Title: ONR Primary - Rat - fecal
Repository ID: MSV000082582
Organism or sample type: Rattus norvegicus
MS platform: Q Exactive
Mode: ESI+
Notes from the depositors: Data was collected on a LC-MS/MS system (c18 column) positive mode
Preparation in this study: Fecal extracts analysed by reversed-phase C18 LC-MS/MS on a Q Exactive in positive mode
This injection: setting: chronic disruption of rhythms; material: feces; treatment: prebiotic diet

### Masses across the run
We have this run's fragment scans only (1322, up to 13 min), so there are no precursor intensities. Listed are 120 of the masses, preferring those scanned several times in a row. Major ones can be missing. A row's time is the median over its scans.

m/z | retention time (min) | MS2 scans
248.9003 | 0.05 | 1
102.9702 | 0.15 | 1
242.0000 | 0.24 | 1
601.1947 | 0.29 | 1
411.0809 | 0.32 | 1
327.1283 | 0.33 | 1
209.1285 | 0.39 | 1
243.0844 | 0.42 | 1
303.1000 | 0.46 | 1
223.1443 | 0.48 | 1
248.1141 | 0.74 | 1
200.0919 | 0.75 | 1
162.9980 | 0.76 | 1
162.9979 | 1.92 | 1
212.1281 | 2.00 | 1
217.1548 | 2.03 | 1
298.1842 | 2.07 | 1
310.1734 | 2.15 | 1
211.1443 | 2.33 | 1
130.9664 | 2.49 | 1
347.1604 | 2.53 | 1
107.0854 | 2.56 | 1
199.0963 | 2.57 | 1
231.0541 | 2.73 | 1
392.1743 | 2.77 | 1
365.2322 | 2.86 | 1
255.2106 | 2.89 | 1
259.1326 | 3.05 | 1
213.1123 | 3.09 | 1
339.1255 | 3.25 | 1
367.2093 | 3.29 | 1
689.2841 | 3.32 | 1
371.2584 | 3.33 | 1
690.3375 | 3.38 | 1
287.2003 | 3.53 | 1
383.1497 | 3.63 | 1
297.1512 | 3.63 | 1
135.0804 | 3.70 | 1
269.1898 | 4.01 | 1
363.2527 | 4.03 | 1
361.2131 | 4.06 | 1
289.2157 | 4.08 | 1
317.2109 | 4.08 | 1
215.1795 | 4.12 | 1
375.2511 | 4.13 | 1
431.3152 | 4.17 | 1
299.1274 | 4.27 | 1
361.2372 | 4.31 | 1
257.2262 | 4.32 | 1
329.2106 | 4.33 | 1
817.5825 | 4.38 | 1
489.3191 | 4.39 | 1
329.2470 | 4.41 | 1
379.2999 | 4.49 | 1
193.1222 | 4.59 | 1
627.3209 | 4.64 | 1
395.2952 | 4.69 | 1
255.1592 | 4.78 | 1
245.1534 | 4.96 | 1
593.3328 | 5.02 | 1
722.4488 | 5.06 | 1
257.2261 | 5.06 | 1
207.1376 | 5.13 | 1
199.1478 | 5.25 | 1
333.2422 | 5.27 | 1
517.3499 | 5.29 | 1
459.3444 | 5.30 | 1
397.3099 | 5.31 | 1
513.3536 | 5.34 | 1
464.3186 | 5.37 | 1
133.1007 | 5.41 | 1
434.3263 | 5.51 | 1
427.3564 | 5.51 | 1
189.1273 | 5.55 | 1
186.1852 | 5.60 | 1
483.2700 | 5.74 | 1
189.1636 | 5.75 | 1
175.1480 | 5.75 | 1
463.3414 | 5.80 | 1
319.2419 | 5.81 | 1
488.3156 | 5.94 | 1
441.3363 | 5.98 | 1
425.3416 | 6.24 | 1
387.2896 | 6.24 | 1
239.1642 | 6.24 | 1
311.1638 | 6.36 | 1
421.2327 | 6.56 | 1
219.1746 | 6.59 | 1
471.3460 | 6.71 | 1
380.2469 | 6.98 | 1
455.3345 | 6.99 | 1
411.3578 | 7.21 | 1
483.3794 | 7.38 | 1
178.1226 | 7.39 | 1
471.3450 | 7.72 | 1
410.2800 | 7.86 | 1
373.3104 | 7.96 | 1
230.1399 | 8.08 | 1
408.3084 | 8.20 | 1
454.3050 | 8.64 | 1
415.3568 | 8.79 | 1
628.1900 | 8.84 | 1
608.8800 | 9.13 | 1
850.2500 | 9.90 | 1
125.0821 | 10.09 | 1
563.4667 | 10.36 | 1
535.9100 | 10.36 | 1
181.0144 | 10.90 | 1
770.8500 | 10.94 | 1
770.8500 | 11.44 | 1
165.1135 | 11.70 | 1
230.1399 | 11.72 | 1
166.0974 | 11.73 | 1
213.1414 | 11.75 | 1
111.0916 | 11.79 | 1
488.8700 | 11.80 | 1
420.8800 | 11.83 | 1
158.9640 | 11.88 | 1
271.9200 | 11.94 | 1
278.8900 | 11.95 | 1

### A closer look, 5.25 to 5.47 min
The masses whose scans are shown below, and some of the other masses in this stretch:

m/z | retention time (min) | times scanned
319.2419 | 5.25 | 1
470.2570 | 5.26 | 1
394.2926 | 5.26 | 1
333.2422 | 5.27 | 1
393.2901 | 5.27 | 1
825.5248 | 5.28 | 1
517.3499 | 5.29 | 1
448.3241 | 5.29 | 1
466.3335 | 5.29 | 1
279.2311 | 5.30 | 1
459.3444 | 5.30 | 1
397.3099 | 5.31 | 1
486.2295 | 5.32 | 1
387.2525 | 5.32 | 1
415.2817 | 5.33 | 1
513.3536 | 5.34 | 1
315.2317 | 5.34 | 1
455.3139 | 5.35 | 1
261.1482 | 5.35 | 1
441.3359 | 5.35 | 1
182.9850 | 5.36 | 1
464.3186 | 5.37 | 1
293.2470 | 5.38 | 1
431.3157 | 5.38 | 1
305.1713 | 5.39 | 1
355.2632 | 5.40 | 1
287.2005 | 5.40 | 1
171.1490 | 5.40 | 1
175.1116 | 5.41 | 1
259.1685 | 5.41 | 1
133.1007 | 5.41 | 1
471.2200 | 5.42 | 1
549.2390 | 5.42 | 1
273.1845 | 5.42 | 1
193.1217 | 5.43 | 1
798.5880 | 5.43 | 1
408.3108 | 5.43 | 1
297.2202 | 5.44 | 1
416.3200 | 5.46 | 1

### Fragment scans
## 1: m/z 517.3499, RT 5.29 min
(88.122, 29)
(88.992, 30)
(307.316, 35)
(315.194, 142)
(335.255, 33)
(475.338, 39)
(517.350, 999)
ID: Tentative composition C26H49N2O8+. A better scan would help confirm this.

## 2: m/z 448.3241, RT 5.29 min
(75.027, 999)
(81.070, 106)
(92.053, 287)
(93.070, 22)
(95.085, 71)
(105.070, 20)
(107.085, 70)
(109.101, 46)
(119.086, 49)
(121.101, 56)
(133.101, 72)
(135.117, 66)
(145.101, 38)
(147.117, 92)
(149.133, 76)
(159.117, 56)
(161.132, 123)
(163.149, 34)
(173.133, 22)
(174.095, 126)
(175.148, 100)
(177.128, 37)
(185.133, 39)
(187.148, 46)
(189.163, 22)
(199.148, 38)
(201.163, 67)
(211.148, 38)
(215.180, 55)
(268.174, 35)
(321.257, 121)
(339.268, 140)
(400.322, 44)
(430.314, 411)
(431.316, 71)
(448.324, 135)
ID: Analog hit: Met-HDCA | CSCCC(NC(=O)CCC(C)C1CCC2C3CC(O)C4CC(O)CCC4(C)C3CCC12C)C(=O)O | [M+H-H2O]+ | delta -58.0055 | -C2H2O2. Ion formula C27H46NO2S+. The scaffold is a hypothesis.
Peaks:
  75.027 = C3H7S+
  81.070 = C6H9+
  92.053 = C3H10NS+
  93.070 = C7H9+
  95.085 = C7H11+
  105.070 = C8H9+
  107.085 = C8H11+
  109.101 = C8H13+
  119.086 = C9H11+
  121.101 = C9H13+
  133.101 = C10H13+
  135.117 = C10H15+
  145.101 = C11H13+
  147.117 = C11H15+
  149.133 = C11H17+
  159.117 = C12H15+
  161.132 = C12H17+
  173.133 = C13H17+
  174.095 = C8H16NOS+
  175.148 = C13H19+
  177.128 = C12H17O+
  185.133 = C14H17+
  187.148 = C14H19+
  189.163 = C14H21+
  199.148 = C15H19+
  201.163 = C15H21+
  211.148 = C16H19+
  215.180 = C16H23+
  321.257 = C24H33+
  339.268 = C24H35O+
  400.322 = C26H42NO2+ (CH4S lost)
  430.314 = C27H44NOS+ (H2O lost)
  448.324 = precursor

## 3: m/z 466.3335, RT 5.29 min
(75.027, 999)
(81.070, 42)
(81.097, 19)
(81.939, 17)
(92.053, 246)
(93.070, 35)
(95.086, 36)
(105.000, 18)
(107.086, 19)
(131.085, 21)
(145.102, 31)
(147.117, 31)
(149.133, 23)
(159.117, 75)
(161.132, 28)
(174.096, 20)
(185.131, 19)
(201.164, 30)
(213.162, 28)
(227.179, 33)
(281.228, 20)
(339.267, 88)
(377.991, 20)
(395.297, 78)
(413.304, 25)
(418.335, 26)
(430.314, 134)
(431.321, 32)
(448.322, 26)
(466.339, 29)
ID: [M+H]+ of C27H47NO3S; a weak lead is CSCCNC(=O)CCC(C)C1CCC2C3C(O)CC4CC(O)CCC4(C)C3CCC12C or something close to it. Confidence 0.51. Class: Steroids and steroid derivatives.
Possible structures for C27H47NO3S [M+H]+ (probability):
  CSCCNC(=O)CCC(C)C1CCC2C3C(O)CC4CC(O)CCC4(C)C3CCC12C, p=0.20
  CSCCNC(=O)CCC(C)C1CCC2C3CCC4CC(O)CCC4(C)C3CC(O)C12C, p=0.08
  CSCCNC(=O)CCC(C)C1CCC2C3CC(O)C4CC(O)CCC4(C)C3CCC12C (in silico), p=0.05
  other, p=0.67
Peaks:
  75.027 = C3H7S+
  81.070 = C6H9+
  92.053 = C3H10NS+
  159.117 = C12H15+
  395.297 = C24H43O2S+ (C3H5NO lost)
  430.314 = C27H44NOS+ (2 H2O lost)
  466.339 = precursor

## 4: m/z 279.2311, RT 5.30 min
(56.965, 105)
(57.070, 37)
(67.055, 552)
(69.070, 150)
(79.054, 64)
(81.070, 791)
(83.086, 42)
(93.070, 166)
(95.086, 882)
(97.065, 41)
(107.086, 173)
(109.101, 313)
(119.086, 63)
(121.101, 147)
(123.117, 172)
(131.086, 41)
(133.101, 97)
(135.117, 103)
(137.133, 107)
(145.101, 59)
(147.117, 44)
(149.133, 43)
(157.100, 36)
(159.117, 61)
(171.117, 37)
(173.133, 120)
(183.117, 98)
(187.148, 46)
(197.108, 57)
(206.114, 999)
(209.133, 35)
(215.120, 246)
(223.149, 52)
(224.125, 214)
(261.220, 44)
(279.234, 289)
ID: Ion formula C18H31O2+; adduct and structure open. Confidence 1.00. Class: Fatty Acyls.
Peaks:
  67.055 = C5H7+
  69.070 = C5H9+
  79.054 = C6H7+
  81.070 = C6H9+
  83.086 = C6H11+
  93.070 = C7H9+
  95.086 = C7H11+
  97.065 = C6H9O+
  107.086 = C8H11+
  109.101 = C8H13+
  119.086 = C9H11+
  121.101 = C9H13+
  123.117 = C9H15+
  131.086 = C10H11+
  133.101 = C10H13+
  135.117 = C10H15+
  137.133 = C10H17+
  145.101 = C11H13+
  147.117 = C11H15+
  149.133 = C11H17+
  279.234 = precursor

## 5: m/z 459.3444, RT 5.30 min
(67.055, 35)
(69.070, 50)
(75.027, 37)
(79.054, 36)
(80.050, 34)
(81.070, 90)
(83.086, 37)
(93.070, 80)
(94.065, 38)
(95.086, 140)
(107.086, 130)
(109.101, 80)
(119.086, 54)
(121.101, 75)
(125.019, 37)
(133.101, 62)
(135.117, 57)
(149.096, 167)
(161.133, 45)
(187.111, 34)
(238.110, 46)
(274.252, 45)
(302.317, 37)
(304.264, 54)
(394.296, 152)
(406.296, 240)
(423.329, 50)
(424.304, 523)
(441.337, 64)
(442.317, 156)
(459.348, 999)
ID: Tentative composition C29H47O4+. A better scan would help confirm this.

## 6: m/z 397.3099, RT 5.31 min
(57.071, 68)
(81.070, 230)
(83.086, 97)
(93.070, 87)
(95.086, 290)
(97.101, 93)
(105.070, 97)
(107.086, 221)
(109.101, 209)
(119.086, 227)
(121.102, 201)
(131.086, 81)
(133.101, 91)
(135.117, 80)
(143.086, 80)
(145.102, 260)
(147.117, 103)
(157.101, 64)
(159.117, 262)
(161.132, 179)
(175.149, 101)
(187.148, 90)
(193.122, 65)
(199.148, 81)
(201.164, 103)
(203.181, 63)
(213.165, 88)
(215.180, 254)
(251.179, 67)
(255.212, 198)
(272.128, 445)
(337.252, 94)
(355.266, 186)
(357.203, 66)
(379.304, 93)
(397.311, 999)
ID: Ion formula C27H41O2+; adduct and structure open. Confidence 1.00. Class: Steroids and steroid derivatives.
Peaks:
  57.071 = C4H9+
  81.070 = C6H9+
  83.086 = C6H11+
  93.070 = C7H9+
  95.086 = C7H11+
  97.101 = C7H13+
  105.070 = C8H9+
  107.086 = C8H11+
  109.101 = C8H13+
  119.086 = C9H11+
  121.102 = C9H13+
  131.086 = C10H11+
  133.101 = C10H13+
  135.117 = C10H15+
  143.086 = C11H11+
  145.102 = C11H13+
  147.117 = C11H15+
  157.101 = C12H13+
  159.117 = C12H15+
  161.132 = C12H17+
  175.149 = C13H19+
  187.148 = C14H19+
  193.122 = C12H17O2+
  199.148 = C15H19+
  201.164 = C15H21+
  215.180 = C16H23+
  251.179 = C19H23+
  255.212 = C19H27+
  337.252 = C24H33O+ (C3H8O lost)
  397.311 = precursor

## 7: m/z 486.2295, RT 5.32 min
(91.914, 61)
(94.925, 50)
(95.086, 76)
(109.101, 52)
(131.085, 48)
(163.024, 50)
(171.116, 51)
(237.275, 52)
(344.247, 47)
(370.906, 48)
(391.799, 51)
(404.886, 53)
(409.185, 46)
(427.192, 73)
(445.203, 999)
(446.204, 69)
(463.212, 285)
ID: Fragments with one fitting formula: 171.116 C13H15+, 109.101 C8H13+, 95.086 C7H11+. Candidate ion formulas, none certain: C18H36N3O12+ 0.13. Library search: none.

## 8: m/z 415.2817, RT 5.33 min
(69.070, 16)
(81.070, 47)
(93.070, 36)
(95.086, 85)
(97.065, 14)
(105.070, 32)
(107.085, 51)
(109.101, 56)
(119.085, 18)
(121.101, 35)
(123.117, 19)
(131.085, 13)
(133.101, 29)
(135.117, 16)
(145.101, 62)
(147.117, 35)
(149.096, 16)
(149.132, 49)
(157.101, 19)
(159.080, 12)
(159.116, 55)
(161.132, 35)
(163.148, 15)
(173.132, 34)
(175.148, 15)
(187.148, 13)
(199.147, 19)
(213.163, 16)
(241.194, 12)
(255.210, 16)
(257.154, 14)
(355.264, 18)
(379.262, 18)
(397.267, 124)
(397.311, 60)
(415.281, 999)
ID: Ion formula C24H40NaO4+; adduct and structure open. Confidence 0.98.
Peaks:
  69.070 = C5H9+
  81.070 = C6H9+
  93.070 = C7H9+
  95.086 = C7H11+
  97.065 = C6H9O+
  105.070 = C8H9+
  107.085 = C8H11+
  109.101 = C8H13+
  119.085 = C9H11+
  121.101 = C9H13+
  123.117 = C9H15+
  131.085 = C10H11+
  133.101 = C10H13+
  135.117 = C10H15+
  145.101 = C11H13+
  147.117 = C11H15+
  149.096 = C10H13O+
  149.132 = C11H17+
  157.101 = C12H13+
  159.080 = C11H11O+
  159.116 = C12H15+
  161.132 = C12H17+
  163.148 = C12H19+
  173.132 = C13H17+
  175.148 = C13H19+
  187.148 = C14H19+
  199.147 = C15H19+
  213.163 = C16H21+
  241.194 = C18H25+
  255.210 = C19H27+
  355.264 = C24H35O2+
  415.281 = precursor

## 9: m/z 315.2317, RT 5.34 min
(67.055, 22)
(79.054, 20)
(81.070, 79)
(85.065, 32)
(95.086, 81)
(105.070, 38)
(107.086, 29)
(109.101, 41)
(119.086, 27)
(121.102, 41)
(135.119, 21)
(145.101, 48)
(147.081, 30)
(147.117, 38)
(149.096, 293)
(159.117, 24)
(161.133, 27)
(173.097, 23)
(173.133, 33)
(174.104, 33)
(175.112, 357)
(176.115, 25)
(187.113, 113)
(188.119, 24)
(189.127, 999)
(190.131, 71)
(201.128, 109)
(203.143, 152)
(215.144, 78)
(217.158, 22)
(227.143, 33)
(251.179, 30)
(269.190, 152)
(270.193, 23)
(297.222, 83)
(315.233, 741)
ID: Ion formula C21H31O2+; adduct and structure open. Confidence 0.98.
Peaks:
  81.070 = C6H9+
  95.086 = C7H11+
  109.101 = C8H13+
  121.102 = C9H13+
  145.101 = C11H13+
  149.096 = C10H13O+
  175.112 = C12H15O+
  187.113 = C13H15O+
  189.127 = C13H17O+
  201.128 = C14H17O+
  203.143 = C14H19O+
  215.144 = C15H19O+
  269.190 = C19H25O+ (C2H6O lost)
  297.222 = C21H29O+ (H2O lost)
  315.233 = precursor

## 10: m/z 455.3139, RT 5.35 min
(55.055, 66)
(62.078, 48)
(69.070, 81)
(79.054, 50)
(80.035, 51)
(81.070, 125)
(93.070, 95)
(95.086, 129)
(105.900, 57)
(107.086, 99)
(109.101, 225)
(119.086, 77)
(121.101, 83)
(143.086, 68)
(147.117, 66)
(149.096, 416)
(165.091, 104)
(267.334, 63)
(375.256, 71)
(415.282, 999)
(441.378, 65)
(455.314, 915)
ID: Tentative composition C27H44NaO4+. A better scan would help confirm this. Confidence 0.69.
Possible structures for C27H44O4 [M+Na]+ (probability):
  Calcitetrol, C=C1C(=CC=C2CCCC3(C)C2CCC3C(C)CCC(O)C(C)(C)O)CC(O)CC1O, p=0.20
  other, p=0.80
Peaks:
  55.055 = C4H7+
  69.070 = C5H9+
  79.054 = C6H7+
  81.070 = C6H9+
  93.070 = C7H9+
  95.086 = C7H11+
  107.086 = C8H11+
  109.101 = C8H13+
  119.086 = C9H11+
  121.101 = C9H13+
  143.086 = C11H11+
  147.117 = C11H15+
  149.096 = C10H13O+
  165.091 = C10H13O2+
  415.282 = C24H40NaO4+ (C3H4 lost)
  455.314 = precursor

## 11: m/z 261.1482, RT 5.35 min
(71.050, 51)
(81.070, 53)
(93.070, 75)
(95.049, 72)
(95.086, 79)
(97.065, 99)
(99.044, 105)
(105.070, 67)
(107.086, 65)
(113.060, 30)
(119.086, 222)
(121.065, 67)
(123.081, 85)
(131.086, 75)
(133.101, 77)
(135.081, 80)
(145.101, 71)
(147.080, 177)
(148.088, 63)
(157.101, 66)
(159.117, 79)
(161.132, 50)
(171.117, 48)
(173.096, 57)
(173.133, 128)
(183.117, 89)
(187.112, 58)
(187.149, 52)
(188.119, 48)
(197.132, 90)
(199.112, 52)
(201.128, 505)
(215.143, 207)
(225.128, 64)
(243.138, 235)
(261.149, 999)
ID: Ion formula C16H21O3+; adduct and structure open. Confidence 1.00.
Peaks:
  71.050 = C4H7O+
  81.070 = C6H9+
  93.070 = C7H9+
  95.049 = C6H7O+
  95.086 = C7H11+
  97.065 = C6H9O+
  99.044 = C5H7O2+
  105.070 = C8H9+
  107.086 = C8H11+
  113.060 = C6H9O2+
  119.086 = C9H11+
  121.065 = C8H9O+
  123.081 = C8H11O+
  131.086 = C10H11+
  133.101 = C10H13+
  135.081 = C9H11O+
  145.101 = C11H13+
  147.080 = C10H11O+
  148.088 = C10H12O+•
  157.101 = C12H13+
  159.117 = C12H15+
  161.132 = C12H17+
  171.117 = C13H15+ (C3H6O3 lost)
  173.096 = C12H13O+ (C4H8O2 lost)
  173.133 = C13H17+ (C3H4O3 lost)
  183.117 = C14H15+ (C2H6O3 lost)
  187.112 = C13H15O+ (C3H6O2 lost)
  187.149 = C14H19+ (C2H2O3 lost)
  199.112 = C14H15O+ (C2H6O2 lost)
  201.128 = C14H17O+ (C2H4O2 lost)
  215.143 = C15H19O+ (CH2O2 lost)
  225.128 = C16H17O+ (2 H2O lost)
  243.138 = C16H19O2+ (H2O lost)
  261.149 = precursor

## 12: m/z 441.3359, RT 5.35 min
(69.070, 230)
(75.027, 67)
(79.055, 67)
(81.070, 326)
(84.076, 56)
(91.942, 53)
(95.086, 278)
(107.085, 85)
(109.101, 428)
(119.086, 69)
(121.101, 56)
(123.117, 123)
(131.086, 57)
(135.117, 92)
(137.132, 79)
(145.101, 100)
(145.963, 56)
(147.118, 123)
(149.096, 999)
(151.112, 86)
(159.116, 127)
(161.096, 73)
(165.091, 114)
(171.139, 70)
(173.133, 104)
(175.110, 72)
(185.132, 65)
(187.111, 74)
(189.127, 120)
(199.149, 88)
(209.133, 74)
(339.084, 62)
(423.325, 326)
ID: Ion formula C29H45O3+; adduct and structure open. Confidence 1.00.
Peaks:
  69.070 = C5H9+
  79.055 = C6H7+
  81.070 = C6H9+
  95.086 = C7H11+
  107.085 = C8H11+
  109.101 = C8H13+
  119.086 = C9H11+
  121.101 = C9H13+
  123.117 = C9H15+
  131.086 = C10H11+
  135.117 = C10H15+
  137.132 = C10H17+
  145.101 = C11H13+
  147.118 = C11H15+
  149.096 = C10H13O+
  151.112 = C10H15O+
  159.116 = C12H15+
  161.096 = C11H13O+
  165.091 = C10H13O2+
  171.139 = C10H19O2+
  173.133 = C13H17+
  185.132 = C14H17+
  199.149 = C15H19+
  209.133 = C16H17+
  423.325 = C29H43O2+ (H2O lost)

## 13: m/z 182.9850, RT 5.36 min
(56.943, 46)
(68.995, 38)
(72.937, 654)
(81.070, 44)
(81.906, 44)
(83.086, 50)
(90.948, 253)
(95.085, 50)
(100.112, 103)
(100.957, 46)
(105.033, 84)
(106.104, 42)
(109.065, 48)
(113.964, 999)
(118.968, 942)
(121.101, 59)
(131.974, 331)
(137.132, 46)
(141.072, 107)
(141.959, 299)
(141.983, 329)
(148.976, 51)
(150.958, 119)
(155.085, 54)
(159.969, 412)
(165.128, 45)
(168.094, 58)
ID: Reads as inorganic or metal-containing ion. Confidence 0.80.

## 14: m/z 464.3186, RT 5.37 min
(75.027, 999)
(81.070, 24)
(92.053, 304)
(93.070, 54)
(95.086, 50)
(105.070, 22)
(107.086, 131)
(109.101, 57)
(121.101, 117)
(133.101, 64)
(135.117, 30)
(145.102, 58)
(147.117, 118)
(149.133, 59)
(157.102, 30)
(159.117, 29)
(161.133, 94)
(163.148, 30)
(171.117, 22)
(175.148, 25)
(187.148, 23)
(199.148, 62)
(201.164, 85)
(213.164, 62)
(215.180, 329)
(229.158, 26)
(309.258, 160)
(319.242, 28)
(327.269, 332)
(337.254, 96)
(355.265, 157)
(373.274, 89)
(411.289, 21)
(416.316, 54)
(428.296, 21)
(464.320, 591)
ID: Ion C27H46NO3S+, likely [M+H]+ of C27H45NO3S; structure open. Confidence 0.72.
Possible structures for C27H45NO3S [M+H]+ (probability):
  CSCCNC(=O)CCC(C)C1CCC2C3CCC4CC(O)CCC4(C)C3CC(=O)C12C (in silico), p=0.12
  other, p=0.88
Peaks:
  75.027 = C3H7S+
  92.053 = C3H10NS+
  93.070 = C7H9+
  95.086 = C7H11+
  107.086 = C8H11+
  109.101 = C8H13+
  121.101 = C9H13+
  133.101 = C10H13+
  145.102 = C11H13+
  147.117 = C11H15+
  149.133 = C11H17+
  161.133 = C12H17+
  199.148 = C15H19+
  201.164 = C15H21+
  213.164 = C16H21+
  215.180 = C16H23+
  309.258 = C23H33+
  327.269 = C23H35O+
  337.254 = C24H33O+
  355.265 = C21H39O2S+
  373.274 = C24H37O3+ (C3H9NS lost)
  416.316 = C26H42NO3+ (CH4S lost)
  464.320 = precursor

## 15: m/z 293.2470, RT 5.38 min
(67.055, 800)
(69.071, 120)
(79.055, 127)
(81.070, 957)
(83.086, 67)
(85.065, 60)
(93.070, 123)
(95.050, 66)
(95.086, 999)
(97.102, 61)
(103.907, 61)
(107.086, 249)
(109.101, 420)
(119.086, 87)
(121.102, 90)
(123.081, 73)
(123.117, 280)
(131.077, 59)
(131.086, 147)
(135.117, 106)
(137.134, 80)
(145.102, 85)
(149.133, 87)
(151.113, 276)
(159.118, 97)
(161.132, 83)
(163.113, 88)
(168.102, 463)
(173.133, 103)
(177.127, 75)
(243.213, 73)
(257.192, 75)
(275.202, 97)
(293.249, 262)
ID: A weak lead: FA 18:3 methyl ester, C19H32O2, [M+H]+. Confidence 0.57.
Peaks:
  67.055 = C5H7+
  69.071 = C5H9+
  79.055 = C6H7+
  81.070 = C6H9+
  83.086 = C6H11+
  85.065 = C5H9O+
  93.070 = C7H9+
  95.050 = C6H7O+
  95.086 = C7H11+
  97.102 = C7H13+
  107.086 = C8H11+
  109.101 = C8H13+
  119.086 = C9H11+
  121.102 = C9H13+
  123.081 = C8H11O+
  123.117 = C9H15+
  131.086 = C10H11+
  135.117 = C10H15+
  145.102 = C11H13+
  149.133 = C11H17+
  151.113 = C10H15O+
  161.132 = C12H17+
  177.127 = C12H17O+
  293.249 = precursor

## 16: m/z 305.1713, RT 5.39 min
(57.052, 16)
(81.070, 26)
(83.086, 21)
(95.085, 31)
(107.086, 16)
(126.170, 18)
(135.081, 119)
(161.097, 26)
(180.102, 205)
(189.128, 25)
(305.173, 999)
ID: Fragments with one fitting formula: 135.081 C9H11O+, 107.086 C8H11+, 95.085 C7H11+, 83.086 C6H11+, 81.070 C6H9+. Candidate ion formulas, none certain: C13H25N2O6+ 0.30. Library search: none.

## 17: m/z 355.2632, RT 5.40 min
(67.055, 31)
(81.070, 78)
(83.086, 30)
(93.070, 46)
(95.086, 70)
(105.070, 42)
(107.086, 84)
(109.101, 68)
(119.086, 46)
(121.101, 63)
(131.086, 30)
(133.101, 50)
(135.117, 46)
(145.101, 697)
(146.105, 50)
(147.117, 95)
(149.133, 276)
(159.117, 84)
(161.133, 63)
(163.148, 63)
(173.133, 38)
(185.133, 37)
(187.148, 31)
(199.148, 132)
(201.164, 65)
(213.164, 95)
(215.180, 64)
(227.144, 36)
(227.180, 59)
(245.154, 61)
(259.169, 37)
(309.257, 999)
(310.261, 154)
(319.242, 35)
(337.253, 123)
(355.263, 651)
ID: Ion formula C24H35O2+; adduct and structure open. Confidence 1.00. Class: Steroids and steroid derivatives.
Peaks:
  81.070 = C6H9+
  93.070 = C7H9+
  95.086 = C7H11+
  105.070 = C8H9+
  107.086 = C8H11+
  109.101 = C8H13+
  119.086 = C9H11+
  121.101 = C9H13+
  133.101 = C10H13+
  135.117 = C10H15+
  145.101 = C11H13+
  147.117 = C11H15+
  149.133 = C11H17+
  159.117 = C12H15+
  161.133 = C12H17+
  163.148 = C12H19+
  199.148 = C15H19+
  201.164 = C15H21+
  213.164 = C16H21+
  215.180 = C16H23+
  227.180 = C17H23+
  245.154 = C16H21O2+
  309.257 = C23H33+ (CH2O2 lost)
  337.253 = C24H33O+ (H2O lost)
  355.263 = precursor

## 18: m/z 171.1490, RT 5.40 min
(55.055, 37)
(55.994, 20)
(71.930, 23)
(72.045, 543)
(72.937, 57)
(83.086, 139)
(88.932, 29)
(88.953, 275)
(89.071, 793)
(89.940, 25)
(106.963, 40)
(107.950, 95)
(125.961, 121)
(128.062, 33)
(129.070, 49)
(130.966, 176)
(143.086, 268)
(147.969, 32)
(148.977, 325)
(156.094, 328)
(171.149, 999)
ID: Ion C9H19N2O+, likely [M+H]+ of C9H18N2O; structure open.

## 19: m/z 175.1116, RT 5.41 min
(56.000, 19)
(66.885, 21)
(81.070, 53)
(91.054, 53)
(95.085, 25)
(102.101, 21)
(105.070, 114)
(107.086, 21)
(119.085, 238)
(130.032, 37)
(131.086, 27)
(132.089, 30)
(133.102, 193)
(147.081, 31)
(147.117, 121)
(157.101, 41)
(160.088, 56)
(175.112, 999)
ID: Ion formula C12H15O+; adduct and structure open. Confidence 1.00.
Peaks:
  81.070 = C6H9+ (C6H6O lost)
  91.054 = C7H7+ (C5H8O lost)
  95.085 = C7H11+ (C5H4O lost)
  105.070 = C8H9+ (C4H6O lost)
  107.086 = C8H11+ (C4H4O lost)
  119.085 = C9H11+ (C3H4O lost)
  131.086 = C10H11+ (C2H4O lost)
  133.102 = C10H13+ (C2H2O lost)
  147.081 = C10H11O+ (C2H4 lost)
  147.117 = C11H15+ (CO lost)
  157.101 = C12H13+ (H2O lost)
  160.088 = C11H12O+•
  175.112 = precursor

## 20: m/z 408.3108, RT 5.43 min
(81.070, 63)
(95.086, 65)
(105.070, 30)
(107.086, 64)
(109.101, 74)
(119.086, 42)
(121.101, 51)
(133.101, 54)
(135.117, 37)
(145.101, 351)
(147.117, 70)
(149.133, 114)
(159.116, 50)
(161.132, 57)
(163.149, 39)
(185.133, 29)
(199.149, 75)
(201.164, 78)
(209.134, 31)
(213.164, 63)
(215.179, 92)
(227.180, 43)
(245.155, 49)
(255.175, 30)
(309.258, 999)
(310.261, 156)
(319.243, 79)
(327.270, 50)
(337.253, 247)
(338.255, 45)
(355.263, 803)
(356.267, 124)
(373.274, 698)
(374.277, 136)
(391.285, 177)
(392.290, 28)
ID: [M+NH4]+ of C24H38O4. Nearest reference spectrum 12-Ketolithocholic acid, CC(CCC(=O)O)C1CCC2C3CCC4CC(O)CCC4(C)C3CC(=O)C12C; the fit is partial, so an isomer is as likely. (Steroids and steroid derivatives).
Peaks:
  81.070 = C6H9+
  95.086 = C7H11+
  105.070 = C8H9+
  107.086 = C8H11+
  109.101 = C8H13+
  119.086 = C9H11+
  121.101 = C9H13+
  133.101 = C10H13+
  135.117 = C10H15+
  145.101 = C11H13+
  147.117 = C11H15+
  149.133 = C11H17+
  159.116 = C12H15+
  161.132 = C12H17+
  163.149 = C12H19+
  185.133 = C14H17+
  199.149 = C15H19+
  201.164 = C15H21+
  213.164 = C16H21+
  215.179 = C16H23+
  309.258 = C23H33+
  337.253 = C24H33O+
  355.263 = C24H35O2+ (2 H2O + NH3 lost)
  373.274 = C24H37O3+ (H2O + NH3 lost)
  391.285 = C24H39O4+ (NH3 lost)

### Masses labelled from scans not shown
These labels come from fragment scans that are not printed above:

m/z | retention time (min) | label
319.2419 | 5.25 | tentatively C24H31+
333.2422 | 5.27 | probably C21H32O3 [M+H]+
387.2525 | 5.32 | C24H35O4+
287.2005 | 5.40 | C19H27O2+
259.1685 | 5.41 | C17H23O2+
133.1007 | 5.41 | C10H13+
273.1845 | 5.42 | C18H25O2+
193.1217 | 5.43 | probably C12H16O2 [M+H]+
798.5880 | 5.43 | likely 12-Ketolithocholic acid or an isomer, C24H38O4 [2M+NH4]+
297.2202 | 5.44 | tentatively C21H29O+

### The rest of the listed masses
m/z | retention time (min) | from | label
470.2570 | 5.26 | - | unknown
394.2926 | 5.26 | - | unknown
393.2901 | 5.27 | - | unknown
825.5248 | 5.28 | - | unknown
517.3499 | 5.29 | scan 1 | tentatively C26H49N2O8+
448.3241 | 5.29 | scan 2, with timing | probably [M+H-H2O]+ of the molecule that gives 466.3335 (C27H47NO3S)
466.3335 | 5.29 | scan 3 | tentatively CSCCNC(=O)CCC(C)C1CCC2C3C(O)CC4CC(O)CCC4(C)C3CCC12C or an isomer, C27H47NO3S [M+H]+
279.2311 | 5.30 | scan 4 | C18H31O2+
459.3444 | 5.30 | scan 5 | tentatively C29H47O4+
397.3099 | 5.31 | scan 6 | C27H41O2+
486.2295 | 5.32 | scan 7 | unknown
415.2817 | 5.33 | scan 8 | C24H40NaO4+
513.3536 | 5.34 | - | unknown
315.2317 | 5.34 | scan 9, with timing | probably [M+H-H2O]+ of the molecule that gives 333.2422 (C21H32O3)
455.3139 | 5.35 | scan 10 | tentatively C27H44NaO4+
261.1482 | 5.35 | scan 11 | C16H21O3+
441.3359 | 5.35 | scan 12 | C29H45O3+
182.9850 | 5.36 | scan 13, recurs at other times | probably an inorganic or metal-containing ion (perhaps background, or a peak's tail)
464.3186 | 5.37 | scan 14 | probably C27H45NO3S [M+H]+
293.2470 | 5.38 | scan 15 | tentatively FA 18:3 methyl ester, C19H32O2 [M+H]+
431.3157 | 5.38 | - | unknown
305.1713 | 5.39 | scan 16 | unknown
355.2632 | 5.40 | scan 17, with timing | probably [M+H-2H2O]+ of the molecule that gives 798.5880 (likely 12-Ketolithocholic acid or an isomer)
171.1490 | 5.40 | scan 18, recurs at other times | probably C9H18N2O [M+H]+ (perhaps background, or a peak's tail)
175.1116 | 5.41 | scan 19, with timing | probably [M+H-H2O]+ of the molecule that gives 193.1217 (C12H16O2)
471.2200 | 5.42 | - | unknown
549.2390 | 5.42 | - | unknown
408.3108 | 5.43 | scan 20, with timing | probably [M+NH4]+ of the molecule that gives 798.5880 (likely 12-Ketolithocholic acid or an isomer)
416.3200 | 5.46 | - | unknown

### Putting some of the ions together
- At 5.27 min, 2 masses probably come from one molecule, C21H32O3: 333.2422 [M+H]+ and 315.2317 [M+H-H2O]+.
- At 5.29 min, 2 masses probably come from one molecule, tentatively CSCCNC(=O)CCC(C)C1CCC2C3C(O)CC4CC(O)CCC4(C)C3CCC12C or an isomer (C27H47NO3S): 466.3335 [M+H]+ and 448.3241 [M+H-H2O]+.
- At 5.43 min, 2 masses probably come from one molecule, C12H16O2: 193.1217 [M+H]+ and 175.1116 [M+H-H2O]+.
- At 5.43 min, 3 masses probably come from one molecule, likely 12-Ketolithocholic acid or an isomer (C24H38O4): 798.5880 [2M+NH4]+, 408.3108 [M+NH4]+ and 355.2632 [M+H-2H2O]+.